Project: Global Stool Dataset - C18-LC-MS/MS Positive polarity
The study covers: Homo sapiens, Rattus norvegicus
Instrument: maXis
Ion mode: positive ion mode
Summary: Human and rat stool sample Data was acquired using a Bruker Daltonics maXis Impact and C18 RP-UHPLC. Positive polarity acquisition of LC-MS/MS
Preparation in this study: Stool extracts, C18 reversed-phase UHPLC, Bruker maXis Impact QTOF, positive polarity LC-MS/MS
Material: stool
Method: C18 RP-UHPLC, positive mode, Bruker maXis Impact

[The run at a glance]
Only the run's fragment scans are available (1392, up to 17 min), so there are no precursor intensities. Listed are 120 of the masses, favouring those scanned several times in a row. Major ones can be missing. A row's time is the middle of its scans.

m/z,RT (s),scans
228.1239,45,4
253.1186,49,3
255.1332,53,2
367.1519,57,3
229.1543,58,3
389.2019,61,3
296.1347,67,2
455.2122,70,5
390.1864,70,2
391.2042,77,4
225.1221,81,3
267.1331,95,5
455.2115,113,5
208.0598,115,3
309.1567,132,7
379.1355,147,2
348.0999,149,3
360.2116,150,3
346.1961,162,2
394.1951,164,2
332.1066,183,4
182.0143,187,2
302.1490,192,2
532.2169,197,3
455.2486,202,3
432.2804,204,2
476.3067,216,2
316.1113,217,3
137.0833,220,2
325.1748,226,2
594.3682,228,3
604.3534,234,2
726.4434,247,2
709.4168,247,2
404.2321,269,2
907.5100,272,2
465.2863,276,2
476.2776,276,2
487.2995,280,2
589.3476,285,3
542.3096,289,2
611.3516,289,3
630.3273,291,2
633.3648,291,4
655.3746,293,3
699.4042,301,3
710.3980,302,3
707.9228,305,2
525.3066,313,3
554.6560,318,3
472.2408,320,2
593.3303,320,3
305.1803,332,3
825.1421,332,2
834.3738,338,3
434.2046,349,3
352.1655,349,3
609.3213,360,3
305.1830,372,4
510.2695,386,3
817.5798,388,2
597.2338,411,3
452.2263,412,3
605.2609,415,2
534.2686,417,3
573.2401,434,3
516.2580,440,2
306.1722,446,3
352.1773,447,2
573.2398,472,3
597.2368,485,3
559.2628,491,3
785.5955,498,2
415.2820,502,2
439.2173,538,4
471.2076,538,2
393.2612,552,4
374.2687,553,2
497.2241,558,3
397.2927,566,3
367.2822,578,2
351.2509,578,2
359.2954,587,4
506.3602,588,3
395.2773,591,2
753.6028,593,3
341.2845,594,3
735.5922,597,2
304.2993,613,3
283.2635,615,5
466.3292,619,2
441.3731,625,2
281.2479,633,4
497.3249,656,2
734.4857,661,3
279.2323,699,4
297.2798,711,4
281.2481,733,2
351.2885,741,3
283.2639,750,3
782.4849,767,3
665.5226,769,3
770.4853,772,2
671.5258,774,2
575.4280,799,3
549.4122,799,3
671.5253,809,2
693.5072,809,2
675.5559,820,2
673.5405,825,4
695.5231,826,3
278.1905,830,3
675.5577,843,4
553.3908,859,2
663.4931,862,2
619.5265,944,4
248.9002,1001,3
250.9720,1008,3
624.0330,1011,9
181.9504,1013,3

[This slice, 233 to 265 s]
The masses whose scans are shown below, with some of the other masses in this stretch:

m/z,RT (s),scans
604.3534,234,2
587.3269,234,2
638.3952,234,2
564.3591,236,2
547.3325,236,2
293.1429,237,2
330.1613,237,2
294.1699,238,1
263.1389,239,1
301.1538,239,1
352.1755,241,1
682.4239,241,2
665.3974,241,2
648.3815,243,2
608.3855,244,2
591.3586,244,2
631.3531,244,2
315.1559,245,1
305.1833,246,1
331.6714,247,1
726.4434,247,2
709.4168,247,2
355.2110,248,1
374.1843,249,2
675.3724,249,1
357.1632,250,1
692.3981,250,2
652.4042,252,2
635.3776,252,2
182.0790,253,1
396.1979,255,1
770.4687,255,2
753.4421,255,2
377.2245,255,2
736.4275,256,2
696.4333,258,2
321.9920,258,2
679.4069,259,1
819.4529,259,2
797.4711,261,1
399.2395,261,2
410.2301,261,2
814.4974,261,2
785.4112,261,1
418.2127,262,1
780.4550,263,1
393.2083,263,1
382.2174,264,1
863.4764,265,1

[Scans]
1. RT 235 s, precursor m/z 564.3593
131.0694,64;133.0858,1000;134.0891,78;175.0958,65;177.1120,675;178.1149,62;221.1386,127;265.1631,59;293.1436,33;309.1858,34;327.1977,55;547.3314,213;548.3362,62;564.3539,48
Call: [M+NH4]+ of C24H50O13, probably dodecaethylene glycol, OCCOCCOCCOCCOCCOCCOCCOCCOCCOCCOCCOCCO. Class: Organooxygen compounds.
Structure candidates for C24H50O13 [M+NH4]+, most likely first:
- dodecaethylene glycol, OCCOCCOCCOCCOCCOCCOCCOCCOCCOCCOCCOCCO: 0.87
- something else: 0.13
Peak assignments:
- m/z 564.3539 C24H54NO13+ precursor
- m/z 547.3314 C24H51O13+ loss of NH3
- m/z 265.1631 C12H25O6+ (piece *CCOCCOCCOCCOCCOCCO)
- m/z 221.1386 C10H21O5+ (piece *CCOCCOCCOCCOCCO)
- m/z 177.1120 C8H17O4+ (piece *CCOCCOCCOCCO)
- m/z 175.0958 C8H15O4+
- m/z 133.0858 C6H13O3+ (piece *CCOCCOCCO)
- m/z 131.0694 C6H11O3+

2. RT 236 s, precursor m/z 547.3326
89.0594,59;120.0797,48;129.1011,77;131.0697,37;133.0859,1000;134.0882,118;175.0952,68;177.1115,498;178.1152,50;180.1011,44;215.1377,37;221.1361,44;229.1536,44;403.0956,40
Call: Appears at about the same time as scan 1, and the two masses fit one molecule, C24H50O13, as [M+NH4]+ there and [M+H]+ here. [M+H]+ of C24H50O13, probably dodecaethylene glycol, OCCOCCOCCOCCOCCOCCOCCOCCOCCOCCOCCOCCO. Class: Organooxygen compounds.
Structure candidates for C24H50O13 [M+H]+, most likely first:
- dodecaethylene glycol, OCCOCCOCCOCCOCCOCCOCCOCCOCCOCCOCCOCCO: 0.82
- OCCOCCOCCOCCOCCOCCCCOCCOCCOCCOCCOCCOO: 0.05
- something else: 0.13
Peak assignments:
- m/z 177.1115 C8H17O4+ (piece *CCOCCOCCOCCO)
- m/z 175.0952 C8H15O4+
- m/z 133.0859 C6H13O3+ (piece *CCOCCOCCO)
- m/z 89.0594 C4H9O2+ (piece *CCOCCO)

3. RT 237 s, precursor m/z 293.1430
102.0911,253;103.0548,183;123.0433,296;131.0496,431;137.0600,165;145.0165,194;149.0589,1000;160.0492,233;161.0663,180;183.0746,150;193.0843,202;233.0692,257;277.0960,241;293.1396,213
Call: Low-mass fragments fit 103.0548 C8H7+. Formula: undetermined. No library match.

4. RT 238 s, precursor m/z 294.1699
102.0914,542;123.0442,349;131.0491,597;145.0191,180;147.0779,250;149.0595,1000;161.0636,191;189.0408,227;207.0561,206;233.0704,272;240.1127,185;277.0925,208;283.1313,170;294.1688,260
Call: Composition C16H24NO4+; not identified further.
Peak assignments:
- m/z 294.1688 C16H24NO4+ precursor
- m/z 240.1127 C16H16O2+•
- m/z 149.0595 C9H9O2+ loss of C7H15NO2
- m/z 131.0491 C9H7O+ loss of C7H17NO3
- m/z 123.0442 C7H7O2+ loss of C9H17NO2
- m/z 102.0914 C5H12NO+ loss of C11H12O3

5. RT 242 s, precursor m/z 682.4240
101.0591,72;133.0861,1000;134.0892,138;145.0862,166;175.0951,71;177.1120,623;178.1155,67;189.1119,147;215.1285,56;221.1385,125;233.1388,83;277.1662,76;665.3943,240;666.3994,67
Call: Likely formula C29H60O16 ([M+NH4]+, ion C29H64NO16+).
Structure candidates for C29H60O16 [M+NH4]+, most likely first:
- OCCOCCOCCOCCOCCOCCOCCOCC(O)COCCOCCOCCOCCOCCOCCO (in silico): 0.12
- COC(O)COCCOCCOCCOCCOCCOCCOCCOCCOCCOCCOCCOCCOCCO: 0.05
- OCCOCCOCCOCCOCCOCCOCC(O)CC(O)COCCOCCOCCOCCOCCOCCO (in silico): 0.04
- something else: 0.79
Peak assignments:
- m/z 665.3943 C29H61O16+ loss of NH3
- m/z 233.1388 C11H21O5+
- m/z 221.1385 C10H21O5+
- m/z 215.1285 C11H19O4+
- m/z 189.1119 C9H17O4+
- m/z 177.1120 C8H17O4+
- m/z 145.0862 C7H13O3+
- m/z 133.0861 C6H13O3+
- m/z 101.0591 C5H9O2+

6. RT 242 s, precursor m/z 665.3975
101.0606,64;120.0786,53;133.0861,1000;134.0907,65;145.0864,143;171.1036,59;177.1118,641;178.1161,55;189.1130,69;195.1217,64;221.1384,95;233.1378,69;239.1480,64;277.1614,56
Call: Elutes with scan 5, and together they fit one molecule, C29H60O16, as [M+NH4]+ there and [M+H]+ here. That would make the ion C29H61O16+.
Peak assignments:
- m/z 239.1480 C10H23O6+
- m/z 233.1378 C11H21O5+
- m/z 221.1384 C10H21O5+
- m/z 195.1217 C8H19O5+
- m/z 189.1130 C9H17O4+
- m/z 177.1118 C8H17O4+
- m/z 145.0864 C7H13O3+
- m/z 133.0861 C6H13O3+
- m/z 101.0606 C5H9O2+

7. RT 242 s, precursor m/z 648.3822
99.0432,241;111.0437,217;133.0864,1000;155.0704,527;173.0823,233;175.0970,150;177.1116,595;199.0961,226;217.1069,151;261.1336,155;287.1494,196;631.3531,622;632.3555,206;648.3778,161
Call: Composition C28H58NO15+; not identified further.
Peak assignments:
- m/z 648.3778 C28H58NO15+ precursor
- m/z 631.3531 C28H55O15+ loss of NH3
- m/z 287.1494 C14H23O6+
- m/z 261.1336 C12H21O6+
- m/z 217.1069 C10H17O5+
- m/z 199.0961 C10H15O4+
- m/z 177.1116 C8H17O4+
- m/z 175.0970 C8H15O4+
- m/z 173.0823 C11H11NO+•
- m/z 155.0704 C8H11O3+
- m/z 133.0864 C6H13O3+
- m/z 111.0437 C6H7O2+
- m/z 99.0432 C5H7O2+

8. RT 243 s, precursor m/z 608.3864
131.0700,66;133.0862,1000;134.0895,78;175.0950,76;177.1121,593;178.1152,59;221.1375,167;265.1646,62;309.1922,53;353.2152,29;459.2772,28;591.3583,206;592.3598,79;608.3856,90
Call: [M+NH4]+ of C26H54O14, probably HO-PEG13-OH, OCCOCCOCCOCCOCCOCCOCCOCCOCCOCCOCCOCCOCCO. Class: Organooxygen compounds.
Structure candidates for C26H54O14 [M+NH4]+, most likely first:
- HO-PEG13-OH, OCCOCCOCCOCCOCCOCCOCCOCCOCCOCCOCCOCCOCCO: 0.74
- something else: 0.26
Peak assignments:
- m/z 608.3856 C26H58NO14+ precursor
- m/z 591.3583 C26H55O14+ loss of NH3
- m/z 265.1646 C12H25O6+ (piece *CCOCCOCCOCCOCCOCCO)
- m/z 221.1375 C10H21O5+ (piece *CCOCCOCCOCCOCCO)
- m/z 177.1121 C8H17O4+ (piece *CCOCCOCCOCCO)
- m/z 133.0862 C6H13O3+ (piece *CCOCCOCCO)
- m/z 131.0700 C6H11O3+

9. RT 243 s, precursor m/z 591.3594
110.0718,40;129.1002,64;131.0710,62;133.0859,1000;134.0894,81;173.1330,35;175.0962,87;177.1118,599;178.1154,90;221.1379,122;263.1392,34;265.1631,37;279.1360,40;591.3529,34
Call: Elutes with scan 8, and together they fit one molecule, C26H54O14, as [M+NH4]+ there and [M+H]+ here. The ion is then C26H55O14+.
Peak assignments:
- m/z 591.3529 C26H55O14+ precursor
- m/z 279.1360 C19H19O2+
- m/z 221.1379 C10H21O5+
- m/z 177.1118 C8H17O4+
- m/z 175.0962 C8H15O4+
- m/z 133.0859 C6H13O3+
- m/z 131.0710 C6H11O3+

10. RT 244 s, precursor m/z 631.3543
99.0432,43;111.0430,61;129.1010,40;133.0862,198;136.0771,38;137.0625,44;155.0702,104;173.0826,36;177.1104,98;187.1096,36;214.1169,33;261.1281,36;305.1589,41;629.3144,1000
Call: Ion formula probably C28H55O15+. A better scan would help confirm this. Some main peaks are unassigned, so the spectrum may be mixed.

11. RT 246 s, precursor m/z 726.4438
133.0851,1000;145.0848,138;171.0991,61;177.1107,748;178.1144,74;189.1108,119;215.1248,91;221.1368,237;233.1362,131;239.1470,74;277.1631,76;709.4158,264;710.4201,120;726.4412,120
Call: Likely formula C31H64O17 ([M+NH4]+, ion C31H68NO17+).
Structure candidates for C31H64O17 [M+NH4]+, most likely first:
- OCCOCCOCCOCCOCCOCCOCCOCC(O)COCCOCCOCCOCCOCCOCCOCCO (in silico): 0.10
- something else: 0.90
Peak assignments:
- m/z 726.4412 C31H68NO17+ precursor
- m/z 277.1631 C13H25O6+
- m/z 221.1368 C10H21O5+
- m/z 189.1108 C9H17O4+
- m/z 177.1107 C8H17O4+
- m/z 145.0848 C7H13O3+
- m/z 133.0851 C6H13O3+

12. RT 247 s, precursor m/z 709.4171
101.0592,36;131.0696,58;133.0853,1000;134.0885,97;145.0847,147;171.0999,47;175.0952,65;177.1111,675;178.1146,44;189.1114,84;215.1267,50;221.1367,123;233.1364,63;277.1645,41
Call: Appears at about the same time as scan 11, and together they fit one molecule, C31H64O17, as [M+NH4]+ there and [M+H]+ here. So this ion is probably C31H65O17+.
Peak assignments:
- m/z 277.1645 C13H25O6+
- m/z 221.1367 C10H21O5+
- m/z 215.1267 C11H19O4+
- m/z 189.1114 C9H17O4+
- m/z 177.1111 C8H17O4+
- m/z 175.0952 C8H15O4+
- m/z 145.0847 C7H13O3+
- m/z 133.0853 C6H13O3+
- m/z 131.0696 C6H11O3+

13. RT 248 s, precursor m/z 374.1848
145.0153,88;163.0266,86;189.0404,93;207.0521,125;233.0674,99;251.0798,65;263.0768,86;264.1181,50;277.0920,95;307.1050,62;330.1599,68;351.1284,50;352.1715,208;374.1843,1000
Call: Ion formula probably C20H25FN3O3+. A better scan would help confirm this.

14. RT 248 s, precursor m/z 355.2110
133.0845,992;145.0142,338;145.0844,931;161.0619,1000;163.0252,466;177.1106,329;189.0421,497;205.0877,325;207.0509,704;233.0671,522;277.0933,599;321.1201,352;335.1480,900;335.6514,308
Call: Formula: undetermined. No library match.

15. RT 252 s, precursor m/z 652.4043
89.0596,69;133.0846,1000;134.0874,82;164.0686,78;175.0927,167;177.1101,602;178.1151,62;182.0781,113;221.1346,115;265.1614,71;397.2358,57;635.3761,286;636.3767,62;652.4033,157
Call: Ion formula probably C35H58NO10+. The call may need more than this one scan.

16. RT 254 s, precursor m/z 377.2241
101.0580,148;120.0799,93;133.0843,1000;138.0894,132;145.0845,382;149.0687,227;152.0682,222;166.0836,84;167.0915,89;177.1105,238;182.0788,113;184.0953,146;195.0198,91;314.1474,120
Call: Low-mass fragments fit 120.0799 C8H10N+. Formula: undetermined. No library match.

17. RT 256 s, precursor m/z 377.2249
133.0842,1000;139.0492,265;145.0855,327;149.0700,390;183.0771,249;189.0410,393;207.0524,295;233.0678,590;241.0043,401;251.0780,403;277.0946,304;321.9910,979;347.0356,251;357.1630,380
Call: Low-mass fragments fit 139.0492 C6H7N2O2+. Formula: undetermined. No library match.

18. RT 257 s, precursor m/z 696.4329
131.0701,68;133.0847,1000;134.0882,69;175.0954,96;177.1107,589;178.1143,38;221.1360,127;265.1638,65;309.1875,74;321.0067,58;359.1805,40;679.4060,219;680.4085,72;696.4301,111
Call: Tentatively HO-PEG15-OH, OCCOCCOCCOCCOCCOCCOCCOCCOCCOCCOCCOCCOCCOCCOCCO (C30H62O16, [M+NH4]+). Class: Organooxygen compounds.
Structure candidates for C30H62O16 [M+NH4]+, most likely first:
- HO-PEG15-OH, OCCOCCOCCOCCOCCOCCOCCOCCOCCOCCOCCOCCOCCOCCOCCO: 0.69
- something else: 0.31
Peak assignments:
- m/z 696.4301 C30H66NO16+ precursor
- m/z 679.4060 C30H63O16+ loss of NH3
- m/z 265.1638 C12H25O6+
- m/z 175.0954 C8H15O4+
- m/z 133.0847 C6H13O3+
- m/z 131.0701 C6H11O3+

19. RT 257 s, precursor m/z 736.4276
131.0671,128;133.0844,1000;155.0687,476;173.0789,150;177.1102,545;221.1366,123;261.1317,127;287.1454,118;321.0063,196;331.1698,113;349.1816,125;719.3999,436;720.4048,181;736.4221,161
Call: Ion formula probably C32H66NO17+. A better scan would help confirm this. Some main peaks are unassigned, so the spectrum may be mixed.

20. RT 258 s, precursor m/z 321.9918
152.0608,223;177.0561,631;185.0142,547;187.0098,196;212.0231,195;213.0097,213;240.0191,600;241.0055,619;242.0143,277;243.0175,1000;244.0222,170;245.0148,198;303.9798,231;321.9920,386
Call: Likely formula C14H8ClNO4S ([M+H]+, ion C14H9ClNO4S+).

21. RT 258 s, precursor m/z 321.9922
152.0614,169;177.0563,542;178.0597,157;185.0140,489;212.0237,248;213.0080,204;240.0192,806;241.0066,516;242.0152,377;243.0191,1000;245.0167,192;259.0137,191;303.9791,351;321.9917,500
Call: Likely formula C14H8ClNO4S ([M+H]+, ion C14H9ClNO4S+).

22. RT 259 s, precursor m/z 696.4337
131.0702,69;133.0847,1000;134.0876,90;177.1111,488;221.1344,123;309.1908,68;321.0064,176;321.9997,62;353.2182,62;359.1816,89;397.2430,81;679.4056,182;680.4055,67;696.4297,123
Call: Tentatively HO-PEG15-OH, OCCOCCOCCOCCOCCOCCOCCOCCOCCOCCOCCOCCOCCOCCOCCO (C30H62O16, [M+NH4]+). Class: Organooxygen compounds.
Structure candidates for C30H62O16 [M+NH4]+, most likely first:
- HO-PEG15-OH, OCCOCCOCCOCCOCCOCCOCCOCCOCCOCCOCCOCCOCCOCCOCCO: 0.67
- something else: 0.33
Peak assignments:
- m/z 696.4297 C30H66NO16+ precursor
- m/z 680.4055 C29H62NO16+ loss of CH4
- m/z 679.4056 C30H63O16+ loss of NH3
- m/z 353.2182 C16H33O8+
- m/z 309.1908 C14H29O7+
- m/z 177.1111 C8H17O4+
- m/z 133.0847 C6H13O3+
- m/z 131.0702 C6H11O3+

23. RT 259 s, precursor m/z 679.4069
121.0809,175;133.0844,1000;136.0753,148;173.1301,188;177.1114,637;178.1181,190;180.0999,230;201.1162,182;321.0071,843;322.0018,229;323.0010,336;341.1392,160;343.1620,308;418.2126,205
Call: Elutes with scan 18, and together they fit one molecule, C30H62O16, as [M+NH4]+ there and [M+H]+ here. That would make the ion C30H63O16+.

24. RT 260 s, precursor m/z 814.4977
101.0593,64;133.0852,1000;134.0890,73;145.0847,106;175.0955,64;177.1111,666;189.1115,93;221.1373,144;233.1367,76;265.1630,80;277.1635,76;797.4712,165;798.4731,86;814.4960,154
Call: Ion formula probably C35H76NO19+.
Peak assignments:
- m/z 814.4960 C35H76NO19+ precursor
- m/z 798.4731 C34H72NO19+ loss of CH4
- m/z 797.4712 C35H73O19+ loss of NH3
- m/z 277.1635 C13H25O6+
- m/z 265.1630 C12H25O6+
- m/z 233.1367 C11H21O5+
- m/z 221.1373 C10H21O5+
- m/z 189.1115 C9H17O4+
- m/z 177.1111 C8H17O4+
- m/z 175.0955 C8H15O4+
- m/z 145.0847 C7H13O3+
- m/z 133.0852 C6H13O3+
- m/z 101.0593 C5H9O2+

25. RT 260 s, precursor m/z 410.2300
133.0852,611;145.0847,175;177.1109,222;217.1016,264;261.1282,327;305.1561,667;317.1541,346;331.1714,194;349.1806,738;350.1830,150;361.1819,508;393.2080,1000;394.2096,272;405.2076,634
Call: Formula: undetermined. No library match.

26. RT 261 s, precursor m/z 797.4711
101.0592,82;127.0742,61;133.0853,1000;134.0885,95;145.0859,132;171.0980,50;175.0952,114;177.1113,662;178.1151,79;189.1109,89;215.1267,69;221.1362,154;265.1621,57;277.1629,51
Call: Ion formula probably C35H73O19+.
Peak assignments:
- m/z 277.1629 C13H25O6+
- m/z 215.1267 C11H19O4+
- m/z 189.1109 C9H17O4+
- m/z 177.1113 C8H17O4+
- m/z 175.0952 C8H15O4+
- m/z 145.0859 C7H13O3+
- m/z 133.0853 C6H13O3+
- m/z 127.0742 C7H11O2+
- m/z 101.0592 C5H9O2+

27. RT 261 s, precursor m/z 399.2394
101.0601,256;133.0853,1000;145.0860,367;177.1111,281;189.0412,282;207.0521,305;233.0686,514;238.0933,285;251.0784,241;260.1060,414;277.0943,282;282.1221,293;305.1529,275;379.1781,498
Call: Low-mass fragments fit 101.0601 C5H9O2+. Formula: undetermined. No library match.

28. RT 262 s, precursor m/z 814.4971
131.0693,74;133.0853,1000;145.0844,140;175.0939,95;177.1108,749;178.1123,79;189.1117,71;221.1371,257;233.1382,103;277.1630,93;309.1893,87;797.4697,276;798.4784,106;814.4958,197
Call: Ion formula probably C35H76NO19+.
Peak assignments:
- m/z 814.4958 C35H76NO19+ precursor
- m/z 797.4697 C35H73O19+ loss of NH3
- m/z 309.1893 C14H29O7+
- m/z 277.1630 C13H25O6+
- m/z 233.1382 C11H21O5+
- m/z 221.1371 C10H21O5+
- m/z 189.1117 C9H17O4+
- m/z 177.1108 C8H17O4+
- m/z 133.0853 C6H13O3+
- m/z 131.0693 C6H11O3+

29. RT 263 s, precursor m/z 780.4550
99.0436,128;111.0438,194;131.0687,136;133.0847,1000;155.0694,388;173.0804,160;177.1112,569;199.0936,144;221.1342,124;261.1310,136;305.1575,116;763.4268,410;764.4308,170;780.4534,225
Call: Losses from the precursor: NH3 to 763.4268. Formula: undetermined. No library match.

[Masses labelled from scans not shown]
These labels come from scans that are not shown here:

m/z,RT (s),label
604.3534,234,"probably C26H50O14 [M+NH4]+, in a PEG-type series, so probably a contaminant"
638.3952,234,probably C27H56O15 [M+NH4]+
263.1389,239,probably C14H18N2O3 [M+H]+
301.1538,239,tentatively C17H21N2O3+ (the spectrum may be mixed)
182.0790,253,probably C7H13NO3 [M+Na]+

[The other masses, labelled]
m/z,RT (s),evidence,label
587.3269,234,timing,"probably [M+H]+ of the molecule that gives 604.3534 (C26H50O14), in a PEG-type series, so probably a contaminant"
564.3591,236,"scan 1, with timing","probably [M+NH4]+ of the molecule that gives 547.3325 (likely dodecaethylene glycol), usually a lab contaminant"
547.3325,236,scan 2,"likely dodecaethylene glycol, C24H50O13 [M+H]+, usually a lab contaminant"
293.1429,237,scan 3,unknown
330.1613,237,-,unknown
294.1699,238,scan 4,C16H24NO4+
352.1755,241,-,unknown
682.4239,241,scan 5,probably C29H60O16 [M+NH4]+
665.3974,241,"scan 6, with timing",probably [M+H]+ of the molecule that gives 682.4239 (C29H60O16)
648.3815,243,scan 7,"C28H58NO15+, in a PEG-type series, so probably a contaminant"
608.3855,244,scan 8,"likely HO-PEG13-OH, C26H54O14 [M+NH4]+, usually a lab contaminant"
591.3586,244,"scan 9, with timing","probably [M+H]+ of the molecule that gives 608.3855 (likely HO-PEG13-OH), usually a lab contaminant"
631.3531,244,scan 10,"tentatively C28H55O15+ (the spectrum may be mixed), in a PEG-type series, so probably a contaminant"
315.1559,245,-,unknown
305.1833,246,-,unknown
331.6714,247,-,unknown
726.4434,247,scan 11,probably C31H64O17 [M+NH4]+
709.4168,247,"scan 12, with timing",probably [M+H]+ of the molecule that gives 726.4434 (C31H64O17)
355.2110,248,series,"probably an ethoxylated polymer, one of a series 44.026 Da apart in neutral mass"
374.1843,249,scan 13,tentatively C20H25FN3O3+
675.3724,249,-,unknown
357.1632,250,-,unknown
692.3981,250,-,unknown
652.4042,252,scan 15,tentatively C35H58NO10+
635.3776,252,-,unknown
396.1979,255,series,"probably an ethoxylated polymer, one of a series 44.026 Da apart in neutral mass"
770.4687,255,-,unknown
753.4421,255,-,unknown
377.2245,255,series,"probably an ethoxylated polymer, one of a series 44.026 Da apart in neutral mass"
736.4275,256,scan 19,tentatively C32H66NO17+ (the spectrum may be mixed)
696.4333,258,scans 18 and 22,"tentatively HO-PEG15-OH, C30H62O16 [M+NH4]+, usually a lab contaminant"
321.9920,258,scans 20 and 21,probably C14H8ClNO4S [M+H]+
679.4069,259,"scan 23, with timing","probably [M+H]+ of the molecule that gives 696.4333 (tentatively HO-PEG15-OH), usually a lab contaminant"
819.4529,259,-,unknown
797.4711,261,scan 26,tentatively C35H73O19+
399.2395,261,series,"probably an ethoxylated polymer, one of a series 44.026 Da apart in neutral mass"
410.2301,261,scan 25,unknown
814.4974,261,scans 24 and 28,tentatively C35H76NO19+
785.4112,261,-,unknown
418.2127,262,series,"probably an ethoxylated polymer, one of a series 44.026 Da apart in neutral mass"
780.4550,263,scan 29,unknown
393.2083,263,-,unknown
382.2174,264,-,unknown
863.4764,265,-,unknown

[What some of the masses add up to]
- At 234 s, 2 masses probably come from one molecule, C26H50O14, in a PEG-type series, so probably a contaminant: 604.3534 [M+NH4]+ and 587.3269 [M+H]+.
- At 236 s, 2 masses probably come from one molecule, likely dodecaethylene glycol (C24H50O13), usually a lab contaminant: 547.3325 [M+H]+ and 564.3591 [M+NH4]+.
- At 241 s, 2 masses probably come from one molecule, C29H60O16: 682.4239 [M+NH4]+ and 665.3974 [M+H]+.
- At 244 s, 2 masses probably come from one molecule, likely HO-PEG13-OH (C26H54O14), usually a lab contaminant: 608.3855 [M+NH4]+ and 591.3586 [M+H]+.
- At 247 s, 2 masses probably come from one molecule, C31H64O17: 726.4434 [M+NH4]+ and 709.4168 [M+H]+.
- At 258 s, 2 masses probably come from one molecule, tentatively HO-PEG15-OH (C30H62O16), usually a lab contaminant: 696.4333 [M+NH4]+ and 679.4069 [M+H]+.